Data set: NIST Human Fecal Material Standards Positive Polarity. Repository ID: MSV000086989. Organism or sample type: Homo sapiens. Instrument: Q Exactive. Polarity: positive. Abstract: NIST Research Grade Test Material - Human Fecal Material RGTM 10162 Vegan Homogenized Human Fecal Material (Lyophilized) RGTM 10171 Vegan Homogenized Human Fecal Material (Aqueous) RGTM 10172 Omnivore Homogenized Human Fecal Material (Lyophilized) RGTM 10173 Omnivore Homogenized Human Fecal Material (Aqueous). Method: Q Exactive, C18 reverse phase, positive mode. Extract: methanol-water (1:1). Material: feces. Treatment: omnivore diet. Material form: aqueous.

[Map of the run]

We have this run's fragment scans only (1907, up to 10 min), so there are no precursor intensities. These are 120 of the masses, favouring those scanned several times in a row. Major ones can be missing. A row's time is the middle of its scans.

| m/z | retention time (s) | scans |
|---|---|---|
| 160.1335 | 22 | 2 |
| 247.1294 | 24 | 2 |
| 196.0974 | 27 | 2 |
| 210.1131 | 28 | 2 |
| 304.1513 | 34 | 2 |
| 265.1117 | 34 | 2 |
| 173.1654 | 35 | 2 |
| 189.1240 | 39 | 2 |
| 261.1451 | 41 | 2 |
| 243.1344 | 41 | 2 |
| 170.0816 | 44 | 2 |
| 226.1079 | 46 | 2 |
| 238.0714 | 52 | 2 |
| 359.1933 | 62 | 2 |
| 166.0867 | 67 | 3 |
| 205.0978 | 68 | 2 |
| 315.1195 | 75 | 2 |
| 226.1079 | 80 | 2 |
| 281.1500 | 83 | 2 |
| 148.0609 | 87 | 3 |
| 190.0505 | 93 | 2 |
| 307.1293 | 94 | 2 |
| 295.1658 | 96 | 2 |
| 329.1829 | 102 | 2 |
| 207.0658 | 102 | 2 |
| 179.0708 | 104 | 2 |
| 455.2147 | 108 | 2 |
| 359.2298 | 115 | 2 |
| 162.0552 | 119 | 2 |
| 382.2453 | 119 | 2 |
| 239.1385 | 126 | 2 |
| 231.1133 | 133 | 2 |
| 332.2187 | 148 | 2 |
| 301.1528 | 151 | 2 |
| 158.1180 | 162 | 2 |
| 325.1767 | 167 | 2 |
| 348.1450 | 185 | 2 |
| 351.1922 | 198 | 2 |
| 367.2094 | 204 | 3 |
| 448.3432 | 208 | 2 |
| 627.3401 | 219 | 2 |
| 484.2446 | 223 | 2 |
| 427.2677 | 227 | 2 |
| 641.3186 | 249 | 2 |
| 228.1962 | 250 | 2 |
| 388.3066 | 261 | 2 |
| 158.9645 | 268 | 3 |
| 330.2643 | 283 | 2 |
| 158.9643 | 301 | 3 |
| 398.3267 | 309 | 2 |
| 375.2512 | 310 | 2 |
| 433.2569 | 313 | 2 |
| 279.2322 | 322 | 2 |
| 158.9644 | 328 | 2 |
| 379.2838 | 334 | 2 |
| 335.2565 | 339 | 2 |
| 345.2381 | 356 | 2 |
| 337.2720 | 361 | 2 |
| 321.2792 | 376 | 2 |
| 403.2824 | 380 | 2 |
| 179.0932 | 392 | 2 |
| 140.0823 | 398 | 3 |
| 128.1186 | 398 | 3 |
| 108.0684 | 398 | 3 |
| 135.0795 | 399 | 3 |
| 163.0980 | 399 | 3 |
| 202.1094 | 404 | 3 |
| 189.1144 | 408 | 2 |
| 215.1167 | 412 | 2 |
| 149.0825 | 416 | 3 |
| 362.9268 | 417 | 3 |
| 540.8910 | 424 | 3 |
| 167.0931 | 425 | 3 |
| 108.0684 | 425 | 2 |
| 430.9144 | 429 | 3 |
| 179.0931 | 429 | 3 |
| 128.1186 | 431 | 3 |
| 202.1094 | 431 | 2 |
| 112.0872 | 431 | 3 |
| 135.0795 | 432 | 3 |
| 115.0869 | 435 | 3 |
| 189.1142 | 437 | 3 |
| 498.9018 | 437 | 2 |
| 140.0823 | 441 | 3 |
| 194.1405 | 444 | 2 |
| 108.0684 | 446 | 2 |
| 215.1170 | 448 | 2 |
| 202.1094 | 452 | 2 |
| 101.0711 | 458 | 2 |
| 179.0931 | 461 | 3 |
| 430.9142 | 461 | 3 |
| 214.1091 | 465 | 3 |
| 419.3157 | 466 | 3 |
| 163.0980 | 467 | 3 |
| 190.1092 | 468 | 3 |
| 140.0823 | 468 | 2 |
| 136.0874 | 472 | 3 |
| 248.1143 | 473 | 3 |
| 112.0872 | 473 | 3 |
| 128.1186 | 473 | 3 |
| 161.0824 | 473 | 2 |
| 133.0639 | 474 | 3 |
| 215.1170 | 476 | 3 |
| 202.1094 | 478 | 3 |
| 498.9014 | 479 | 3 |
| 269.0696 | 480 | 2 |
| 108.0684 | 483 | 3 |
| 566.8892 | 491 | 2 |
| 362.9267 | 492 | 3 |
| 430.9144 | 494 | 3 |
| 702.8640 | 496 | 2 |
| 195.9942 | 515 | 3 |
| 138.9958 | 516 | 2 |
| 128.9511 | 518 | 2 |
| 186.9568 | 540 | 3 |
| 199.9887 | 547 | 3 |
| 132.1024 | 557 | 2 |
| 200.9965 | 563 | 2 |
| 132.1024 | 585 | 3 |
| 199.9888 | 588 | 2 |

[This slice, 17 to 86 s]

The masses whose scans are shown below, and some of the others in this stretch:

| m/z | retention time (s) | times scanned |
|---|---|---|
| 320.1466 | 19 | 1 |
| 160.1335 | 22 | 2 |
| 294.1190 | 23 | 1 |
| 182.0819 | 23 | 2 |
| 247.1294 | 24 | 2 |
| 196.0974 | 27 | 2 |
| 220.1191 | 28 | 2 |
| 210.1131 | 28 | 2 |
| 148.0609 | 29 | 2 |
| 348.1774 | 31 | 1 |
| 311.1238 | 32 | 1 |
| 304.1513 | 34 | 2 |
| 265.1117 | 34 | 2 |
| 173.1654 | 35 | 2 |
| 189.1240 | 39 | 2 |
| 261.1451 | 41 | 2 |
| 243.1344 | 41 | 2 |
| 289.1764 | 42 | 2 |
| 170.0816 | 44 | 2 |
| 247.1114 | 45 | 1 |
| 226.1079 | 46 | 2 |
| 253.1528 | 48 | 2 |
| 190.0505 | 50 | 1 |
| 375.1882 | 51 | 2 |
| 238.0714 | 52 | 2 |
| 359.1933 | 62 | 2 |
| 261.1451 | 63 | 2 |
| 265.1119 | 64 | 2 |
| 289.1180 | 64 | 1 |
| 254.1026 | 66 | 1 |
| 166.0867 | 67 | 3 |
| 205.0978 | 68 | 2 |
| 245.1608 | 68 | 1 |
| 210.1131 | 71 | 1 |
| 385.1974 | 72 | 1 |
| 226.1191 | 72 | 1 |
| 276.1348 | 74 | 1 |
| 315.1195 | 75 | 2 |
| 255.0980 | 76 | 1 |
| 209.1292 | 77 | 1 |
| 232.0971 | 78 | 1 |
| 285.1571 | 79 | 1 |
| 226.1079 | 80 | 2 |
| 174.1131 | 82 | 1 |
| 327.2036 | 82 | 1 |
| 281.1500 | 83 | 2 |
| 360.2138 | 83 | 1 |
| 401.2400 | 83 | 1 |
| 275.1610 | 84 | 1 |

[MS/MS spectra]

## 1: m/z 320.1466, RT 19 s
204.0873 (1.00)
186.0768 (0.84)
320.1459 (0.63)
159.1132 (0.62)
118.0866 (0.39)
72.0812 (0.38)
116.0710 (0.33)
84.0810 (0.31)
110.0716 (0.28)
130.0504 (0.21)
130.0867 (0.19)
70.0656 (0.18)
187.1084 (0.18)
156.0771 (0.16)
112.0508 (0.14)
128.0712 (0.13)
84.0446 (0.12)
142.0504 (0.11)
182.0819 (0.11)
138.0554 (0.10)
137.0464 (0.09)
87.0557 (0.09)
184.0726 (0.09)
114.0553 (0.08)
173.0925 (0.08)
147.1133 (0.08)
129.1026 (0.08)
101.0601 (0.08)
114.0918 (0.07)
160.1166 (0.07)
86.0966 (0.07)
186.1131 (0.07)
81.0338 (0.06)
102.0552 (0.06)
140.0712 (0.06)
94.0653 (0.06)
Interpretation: Tentative formulas, best first: C12H22N3O7+, score 0.81. Top candidate: [M+H]+ of C12H21N3O7. Fragments with one fitting formula: 159.1132 C7H15N2O2+, 118.0866 C5H12NO2+, 116.0710 C5H10NO2+, 84.0810 C5H10N+, 72.0812 C4H10N+.

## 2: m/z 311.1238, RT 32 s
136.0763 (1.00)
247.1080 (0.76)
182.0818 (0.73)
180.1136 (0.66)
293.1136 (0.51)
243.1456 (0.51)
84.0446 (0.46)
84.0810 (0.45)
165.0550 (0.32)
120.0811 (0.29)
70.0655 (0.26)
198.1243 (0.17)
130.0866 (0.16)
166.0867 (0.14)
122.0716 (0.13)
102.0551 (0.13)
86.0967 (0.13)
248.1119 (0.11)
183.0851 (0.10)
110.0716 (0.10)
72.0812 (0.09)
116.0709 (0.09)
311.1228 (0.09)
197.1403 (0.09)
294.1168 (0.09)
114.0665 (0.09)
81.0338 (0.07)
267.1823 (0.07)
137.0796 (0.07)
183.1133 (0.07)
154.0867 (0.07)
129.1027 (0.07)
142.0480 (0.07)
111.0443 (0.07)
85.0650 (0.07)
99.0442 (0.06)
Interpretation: Tentatively alpha-Glutamyl-Tyrosine, NC(CCC(=O)O)C(=O)NC(Cc1ccc(O)cc1)C(=O)O or a related isomer (C14H18N2O6, [M+H]+).

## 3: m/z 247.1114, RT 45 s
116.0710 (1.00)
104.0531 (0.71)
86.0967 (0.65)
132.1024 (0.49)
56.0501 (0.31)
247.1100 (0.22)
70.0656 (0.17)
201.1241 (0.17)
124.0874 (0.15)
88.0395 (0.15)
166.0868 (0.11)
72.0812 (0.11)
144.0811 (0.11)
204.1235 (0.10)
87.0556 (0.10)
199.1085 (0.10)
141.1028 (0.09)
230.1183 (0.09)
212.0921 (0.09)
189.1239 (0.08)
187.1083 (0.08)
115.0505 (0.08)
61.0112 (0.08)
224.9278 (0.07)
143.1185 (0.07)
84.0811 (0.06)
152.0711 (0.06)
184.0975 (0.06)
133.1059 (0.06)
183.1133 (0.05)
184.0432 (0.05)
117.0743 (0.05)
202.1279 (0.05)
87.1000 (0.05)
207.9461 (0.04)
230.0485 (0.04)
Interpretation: Tentatively Methionylproline, CSCCC(N)C(=O)N1CCCC1C(=O)O or a related isomer (C10H18N2O3S, [M+H]+). Likely class: Carboxylic acids and derivatives.

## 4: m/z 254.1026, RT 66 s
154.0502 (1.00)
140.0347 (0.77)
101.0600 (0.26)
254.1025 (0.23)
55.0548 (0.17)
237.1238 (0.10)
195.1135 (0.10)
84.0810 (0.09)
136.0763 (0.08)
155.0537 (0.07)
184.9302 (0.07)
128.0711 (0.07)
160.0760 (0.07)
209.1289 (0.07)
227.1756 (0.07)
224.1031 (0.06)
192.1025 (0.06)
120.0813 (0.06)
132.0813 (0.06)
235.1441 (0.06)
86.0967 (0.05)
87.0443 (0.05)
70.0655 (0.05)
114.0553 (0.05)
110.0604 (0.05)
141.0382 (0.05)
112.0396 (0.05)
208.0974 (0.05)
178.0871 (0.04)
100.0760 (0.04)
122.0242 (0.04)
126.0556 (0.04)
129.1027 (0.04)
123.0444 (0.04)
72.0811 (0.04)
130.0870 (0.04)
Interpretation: Likely formula C12H15NO5 ([M+H]+, ion C12H16NO5+).

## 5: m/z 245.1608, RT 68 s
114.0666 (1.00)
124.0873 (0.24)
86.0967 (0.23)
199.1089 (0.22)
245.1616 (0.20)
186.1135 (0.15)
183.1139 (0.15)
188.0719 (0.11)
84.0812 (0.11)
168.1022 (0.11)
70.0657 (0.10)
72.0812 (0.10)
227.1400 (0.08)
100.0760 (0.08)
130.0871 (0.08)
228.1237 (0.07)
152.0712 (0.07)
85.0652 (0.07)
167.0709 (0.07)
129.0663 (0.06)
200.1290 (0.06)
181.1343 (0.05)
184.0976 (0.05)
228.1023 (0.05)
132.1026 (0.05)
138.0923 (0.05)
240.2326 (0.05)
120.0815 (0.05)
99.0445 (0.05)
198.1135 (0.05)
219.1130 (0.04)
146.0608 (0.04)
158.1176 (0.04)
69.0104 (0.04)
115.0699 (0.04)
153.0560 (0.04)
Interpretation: Likely formula C10H20N4O3 ([M+H]+, ion C10H21N4O3+). Likely class: Carboxylic acids and derivatives.
Structure candidates for C10H20N4O3 [M+H]+, most likely first:
CCC(C)C(NC(=O)CN(C)C(=N)N)C(=O)O 0.06
CC(C)CC(NC(=O)CN(C)C(=N)N)C(=O)O 0.05
other 0.89

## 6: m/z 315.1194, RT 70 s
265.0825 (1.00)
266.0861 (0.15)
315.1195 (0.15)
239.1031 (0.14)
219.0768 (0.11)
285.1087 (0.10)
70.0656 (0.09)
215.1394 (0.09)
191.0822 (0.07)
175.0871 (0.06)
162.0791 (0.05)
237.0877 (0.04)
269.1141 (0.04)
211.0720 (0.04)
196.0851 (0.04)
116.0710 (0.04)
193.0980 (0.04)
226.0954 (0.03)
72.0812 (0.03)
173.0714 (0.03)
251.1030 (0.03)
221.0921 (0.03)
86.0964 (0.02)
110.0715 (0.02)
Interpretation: Likely formula C13H18N2O7 ([M+H]+, ion C13H19N2O7+). Likely class: Carboxylic acids and derivatives.
Structure candidates for C13H18N2O7 [M+H]+, most likely first:
COC1=C(NC(CO)C(=O)O)C=C(CO)CC1=NCC(=O)O (in silico) 0.11
other 0.89

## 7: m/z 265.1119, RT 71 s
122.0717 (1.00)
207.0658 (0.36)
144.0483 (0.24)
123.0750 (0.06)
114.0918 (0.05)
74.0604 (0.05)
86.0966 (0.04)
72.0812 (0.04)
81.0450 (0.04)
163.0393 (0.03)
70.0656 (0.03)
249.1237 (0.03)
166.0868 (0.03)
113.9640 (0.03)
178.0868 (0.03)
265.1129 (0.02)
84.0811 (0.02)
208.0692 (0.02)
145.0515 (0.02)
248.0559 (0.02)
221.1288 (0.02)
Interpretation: Ion formula C12H17N4OS+; adduct and structure open.

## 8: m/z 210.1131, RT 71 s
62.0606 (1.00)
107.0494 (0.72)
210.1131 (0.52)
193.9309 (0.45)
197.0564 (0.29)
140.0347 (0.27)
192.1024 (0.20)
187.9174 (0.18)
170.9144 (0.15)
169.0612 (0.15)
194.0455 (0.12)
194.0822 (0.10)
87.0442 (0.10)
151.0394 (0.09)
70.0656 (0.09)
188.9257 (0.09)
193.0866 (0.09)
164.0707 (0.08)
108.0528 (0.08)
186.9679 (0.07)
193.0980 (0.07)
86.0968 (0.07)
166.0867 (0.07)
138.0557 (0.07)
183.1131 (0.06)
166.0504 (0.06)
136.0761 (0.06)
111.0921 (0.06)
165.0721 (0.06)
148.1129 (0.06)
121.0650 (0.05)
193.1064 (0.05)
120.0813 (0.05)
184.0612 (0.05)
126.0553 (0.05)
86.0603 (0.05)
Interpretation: Likely formula C11H15NO3 ([M+H]+, ion C11H16NO3+).
Structure candidates for C11H15NO3 [M+H]+, most likely first:
N-(2-hydroxyethyl)-3-(4-hydroxyphenyl)propanamide, O=C(CCc1ccc(O)cc1)NCCO 0.14
NCCOC(=O)CCc1ccc(O)cc1 (in silico) 0.11
other 0.75

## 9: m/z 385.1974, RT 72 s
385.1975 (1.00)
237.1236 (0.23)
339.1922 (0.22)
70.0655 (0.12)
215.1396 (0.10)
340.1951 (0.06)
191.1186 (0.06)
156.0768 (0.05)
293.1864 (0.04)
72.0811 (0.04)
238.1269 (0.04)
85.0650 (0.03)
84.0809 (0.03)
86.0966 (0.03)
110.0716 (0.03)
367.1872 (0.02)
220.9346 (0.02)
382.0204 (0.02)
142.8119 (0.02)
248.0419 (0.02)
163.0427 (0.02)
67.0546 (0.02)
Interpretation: Formula C18H28N2O7 ([M+H]+), rings plus double bonds: 6. No structure assigned.

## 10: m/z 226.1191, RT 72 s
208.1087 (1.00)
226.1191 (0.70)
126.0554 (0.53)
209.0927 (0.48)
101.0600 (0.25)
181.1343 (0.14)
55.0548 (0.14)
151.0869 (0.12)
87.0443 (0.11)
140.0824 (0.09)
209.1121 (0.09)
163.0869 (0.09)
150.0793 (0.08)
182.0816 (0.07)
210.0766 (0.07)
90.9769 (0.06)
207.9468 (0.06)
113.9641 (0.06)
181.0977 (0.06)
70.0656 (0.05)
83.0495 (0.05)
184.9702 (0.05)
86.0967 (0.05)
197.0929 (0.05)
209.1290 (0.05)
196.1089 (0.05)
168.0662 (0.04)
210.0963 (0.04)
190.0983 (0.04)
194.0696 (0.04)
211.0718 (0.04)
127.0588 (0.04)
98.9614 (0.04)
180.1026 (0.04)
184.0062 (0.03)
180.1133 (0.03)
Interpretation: Likely formula C10H15N3O3 ([M+H]+, ion C10H16N3O3+).

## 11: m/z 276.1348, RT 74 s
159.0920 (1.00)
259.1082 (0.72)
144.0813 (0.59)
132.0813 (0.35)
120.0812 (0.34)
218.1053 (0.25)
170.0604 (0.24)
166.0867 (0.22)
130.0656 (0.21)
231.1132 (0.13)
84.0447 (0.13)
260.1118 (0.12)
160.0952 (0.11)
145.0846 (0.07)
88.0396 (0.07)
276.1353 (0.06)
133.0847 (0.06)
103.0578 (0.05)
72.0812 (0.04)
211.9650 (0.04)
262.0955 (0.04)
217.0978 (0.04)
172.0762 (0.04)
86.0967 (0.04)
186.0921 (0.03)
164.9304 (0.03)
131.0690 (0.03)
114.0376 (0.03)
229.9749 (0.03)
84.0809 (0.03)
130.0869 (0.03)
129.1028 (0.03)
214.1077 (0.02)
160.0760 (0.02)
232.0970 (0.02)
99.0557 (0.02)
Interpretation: Ion formula C14H18N3O3+; adduct and structure open.

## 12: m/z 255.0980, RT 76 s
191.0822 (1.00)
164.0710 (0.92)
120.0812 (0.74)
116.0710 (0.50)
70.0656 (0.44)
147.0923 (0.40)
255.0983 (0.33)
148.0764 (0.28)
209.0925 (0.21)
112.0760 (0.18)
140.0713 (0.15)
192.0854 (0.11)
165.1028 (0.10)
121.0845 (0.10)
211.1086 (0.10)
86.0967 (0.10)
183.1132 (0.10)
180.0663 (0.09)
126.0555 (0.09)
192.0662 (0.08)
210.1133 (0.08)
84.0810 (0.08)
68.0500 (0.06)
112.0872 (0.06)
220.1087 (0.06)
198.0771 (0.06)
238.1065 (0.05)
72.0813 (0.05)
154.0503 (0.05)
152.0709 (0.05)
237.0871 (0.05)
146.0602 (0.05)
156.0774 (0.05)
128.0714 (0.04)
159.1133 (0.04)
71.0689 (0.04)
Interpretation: Ion formula C11H15N2O5+; adduct and structure open. Likely class: Carboxylic acids and derivatives.

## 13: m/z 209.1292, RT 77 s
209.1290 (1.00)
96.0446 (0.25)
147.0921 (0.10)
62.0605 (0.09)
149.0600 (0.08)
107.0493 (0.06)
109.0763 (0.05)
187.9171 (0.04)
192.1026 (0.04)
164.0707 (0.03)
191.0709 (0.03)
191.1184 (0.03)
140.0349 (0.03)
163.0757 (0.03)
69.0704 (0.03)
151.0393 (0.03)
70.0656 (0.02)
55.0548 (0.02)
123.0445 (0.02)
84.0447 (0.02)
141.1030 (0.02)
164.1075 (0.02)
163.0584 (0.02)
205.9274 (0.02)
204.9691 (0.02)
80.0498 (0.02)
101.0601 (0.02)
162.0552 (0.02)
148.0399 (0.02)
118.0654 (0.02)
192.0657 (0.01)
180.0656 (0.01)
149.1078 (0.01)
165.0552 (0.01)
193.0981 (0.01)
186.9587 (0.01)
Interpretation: Ion formula C11H17N2O2+; adduct and structure open.

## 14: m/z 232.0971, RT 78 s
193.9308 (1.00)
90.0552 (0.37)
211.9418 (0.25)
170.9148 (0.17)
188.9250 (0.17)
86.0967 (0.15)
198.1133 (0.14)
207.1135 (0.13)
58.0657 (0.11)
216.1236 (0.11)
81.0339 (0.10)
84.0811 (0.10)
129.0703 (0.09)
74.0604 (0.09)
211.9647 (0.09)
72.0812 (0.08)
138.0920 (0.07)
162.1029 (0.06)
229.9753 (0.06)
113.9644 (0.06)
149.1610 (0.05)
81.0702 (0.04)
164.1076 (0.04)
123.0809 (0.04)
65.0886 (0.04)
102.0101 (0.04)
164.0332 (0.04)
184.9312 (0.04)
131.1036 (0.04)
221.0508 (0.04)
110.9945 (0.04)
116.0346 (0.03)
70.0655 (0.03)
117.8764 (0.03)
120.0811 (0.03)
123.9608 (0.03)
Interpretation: Fragments with one fitting formula: 129.0703 C10H9+, 84.0811 C5H10N+, 81.0339 C5H5O+, 74.0604 C3H8NO+, 58.0657 C3H8N+.

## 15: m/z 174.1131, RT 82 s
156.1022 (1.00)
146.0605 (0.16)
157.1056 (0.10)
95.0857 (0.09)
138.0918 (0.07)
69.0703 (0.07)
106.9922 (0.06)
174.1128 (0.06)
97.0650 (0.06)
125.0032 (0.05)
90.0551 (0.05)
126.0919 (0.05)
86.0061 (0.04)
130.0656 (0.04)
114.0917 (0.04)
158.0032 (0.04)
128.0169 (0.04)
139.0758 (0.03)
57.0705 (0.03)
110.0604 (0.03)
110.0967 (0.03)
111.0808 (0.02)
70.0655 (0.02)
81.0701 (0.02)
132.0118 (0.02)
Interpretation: Likely formula C8H15NO3 ([M+H]+, ion C8H16NO3+).

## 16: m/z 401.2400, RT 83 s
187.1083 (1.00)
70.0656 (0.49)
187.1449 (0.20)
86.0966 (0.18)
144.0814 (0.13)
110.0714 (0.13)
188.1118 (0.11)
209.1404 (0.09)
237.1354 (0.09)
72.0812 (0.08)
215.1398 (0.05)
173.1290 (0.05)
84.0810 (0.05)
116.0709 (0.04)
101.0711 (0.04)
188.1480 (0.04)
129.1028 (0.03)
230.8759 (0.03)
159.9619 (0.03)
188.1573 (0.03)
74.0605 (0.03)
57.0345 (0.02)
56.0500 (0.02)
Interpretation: Likely formula C18H32N4O6 ([M+H]+, ion C18H33N4O6+). Likely class: Polypeptides.
Structure candidates for C18H32N4O6 [M+H]+, most likely first:
CCC(C)C(NC(=O)C(N)C(C)O)C(=O)N1CCCC1C(=O)NC(C)C(=O)O (in silico) 0.08
CC(C)CC(NC(=O)C(N)C(C)O)C(=O)N1CCCC1C(=O)NC(C)C(=O)O (in silico) 0.06
other 0.86

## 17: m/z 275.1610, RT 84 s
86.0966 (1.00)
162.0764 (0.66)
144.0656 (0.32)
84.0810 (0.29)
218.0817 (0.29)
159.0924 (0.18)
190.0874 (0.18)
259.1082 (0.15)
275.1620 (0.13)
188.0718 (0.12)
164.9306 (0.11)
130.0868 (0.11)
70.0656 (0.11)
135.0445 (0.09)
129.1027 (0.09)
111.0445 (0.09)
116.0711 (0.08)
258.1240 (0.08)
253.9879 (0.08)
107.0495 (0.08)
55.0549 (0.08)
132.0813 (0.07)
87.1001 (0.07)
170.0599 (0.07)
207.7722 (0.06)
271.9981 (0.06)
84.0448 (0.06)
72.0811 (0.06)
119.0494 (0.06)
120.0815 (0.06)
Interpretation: Likely formula C12H22N2O5 ([M+H]+, ion C12H23N2O5+). Likely class: Carboxylic acids and derivatives.

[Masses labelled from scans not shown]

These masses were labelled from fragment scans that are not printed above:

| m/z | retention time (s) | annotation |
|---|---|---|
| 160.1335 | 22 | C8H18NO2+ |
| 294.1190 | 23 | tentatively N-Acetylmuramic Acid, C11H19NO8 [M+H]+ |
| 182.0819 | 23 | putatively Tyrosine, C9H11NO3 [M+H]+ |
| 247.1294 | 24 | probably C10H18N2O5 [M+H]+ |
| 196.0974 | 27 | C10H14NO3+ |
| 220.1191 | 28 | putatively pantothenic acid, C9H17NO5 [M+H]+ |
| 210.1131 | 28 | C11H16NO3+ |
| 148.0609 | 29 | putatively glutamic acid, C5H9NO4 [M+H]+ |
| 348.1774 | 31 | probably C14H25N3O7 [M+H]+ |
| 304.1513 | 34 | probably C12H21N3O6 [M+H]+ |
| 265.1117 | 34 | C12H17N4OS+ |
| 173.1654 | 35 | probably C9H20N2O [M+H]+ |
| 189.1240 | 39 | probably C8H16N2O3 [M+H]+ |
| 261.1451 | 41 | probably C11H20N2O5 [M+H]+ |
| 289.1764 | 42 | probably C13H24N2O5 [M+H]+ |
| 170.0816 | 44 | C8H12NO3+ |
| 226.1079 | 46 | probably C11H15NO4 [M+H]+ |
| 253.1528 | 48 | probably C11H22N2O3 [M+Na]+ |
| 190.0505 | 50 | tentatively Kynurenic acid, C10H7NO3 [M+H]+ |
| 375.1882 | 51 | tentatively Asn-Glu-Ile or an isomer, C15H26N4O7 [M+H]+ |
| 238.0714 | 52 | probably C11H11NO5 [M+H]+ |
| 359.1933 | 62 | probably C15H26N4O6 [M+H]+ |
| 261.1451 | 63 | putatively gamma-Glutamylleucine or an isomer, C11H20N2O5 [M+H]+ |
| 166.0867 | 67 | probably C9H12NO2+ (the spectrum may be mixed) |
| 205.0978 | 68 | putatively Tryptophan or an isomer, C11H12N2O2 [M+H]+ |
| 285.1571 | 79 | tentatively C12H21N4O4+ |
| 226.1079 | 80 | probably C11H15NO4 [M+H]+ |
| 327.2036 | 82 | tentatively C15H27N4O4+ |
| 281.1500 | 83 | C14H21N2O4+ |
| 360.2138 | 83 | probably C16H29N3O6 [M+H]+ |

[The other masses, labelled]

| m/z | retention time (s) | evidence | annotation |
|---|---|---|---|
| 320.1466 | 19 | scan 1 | unknown |
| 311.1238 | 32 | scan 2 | tentatively alpha-Glutamyl-Tyrosine or an isomer, C14H18N2O6 [M+H]+ |
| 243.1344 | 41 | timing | probably [M+H-H2O]+ of the molecule that gives 261.1451 (C11H20N2O5) |
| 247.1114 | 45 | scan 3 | tentatively Methionylproline or an isomer, C10H18N2O3S [M+H]+ |
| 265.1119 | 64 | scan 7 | C12H17N4OS+ |
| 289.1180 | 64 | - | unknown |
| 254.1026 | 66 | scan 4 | probably C12H15NO5 [M+H]+ |
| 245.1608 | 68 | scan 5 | probably C10H20N4O3 [M+H]+ |
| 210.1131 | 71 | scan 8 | probably C11H15NO3 [M+H]+ |
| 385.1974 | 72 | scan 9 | probably C18H28N2O7 [M+H]+ |
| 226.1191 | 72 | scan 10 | probably C10H15N3O3 [M+H]+ |
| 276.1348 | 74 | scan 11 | C14H18N3O3+ |
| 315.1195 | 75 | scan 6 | probably C13H18N2O7 [M+H]+ |
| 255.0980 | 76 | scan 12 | C11H15N2O5+ |
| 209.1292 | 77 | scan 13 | C11H17N2O2+ |
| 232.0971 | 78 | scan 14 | unknown |
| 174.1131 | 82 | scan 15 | probably C8H15NO3 [M+H]+ |
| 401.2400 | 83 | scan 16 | probably C18H32N4O6 [M+H]+ |
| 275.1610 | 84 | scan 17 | probably C12H22N2O5 [M+H]+ |

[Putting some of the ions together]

- At 41 s, 2 masses probably come from one molecule, C11H20N2O5: 261.1451 [M+H]+ and 243.1344 [M+H-H2O]+.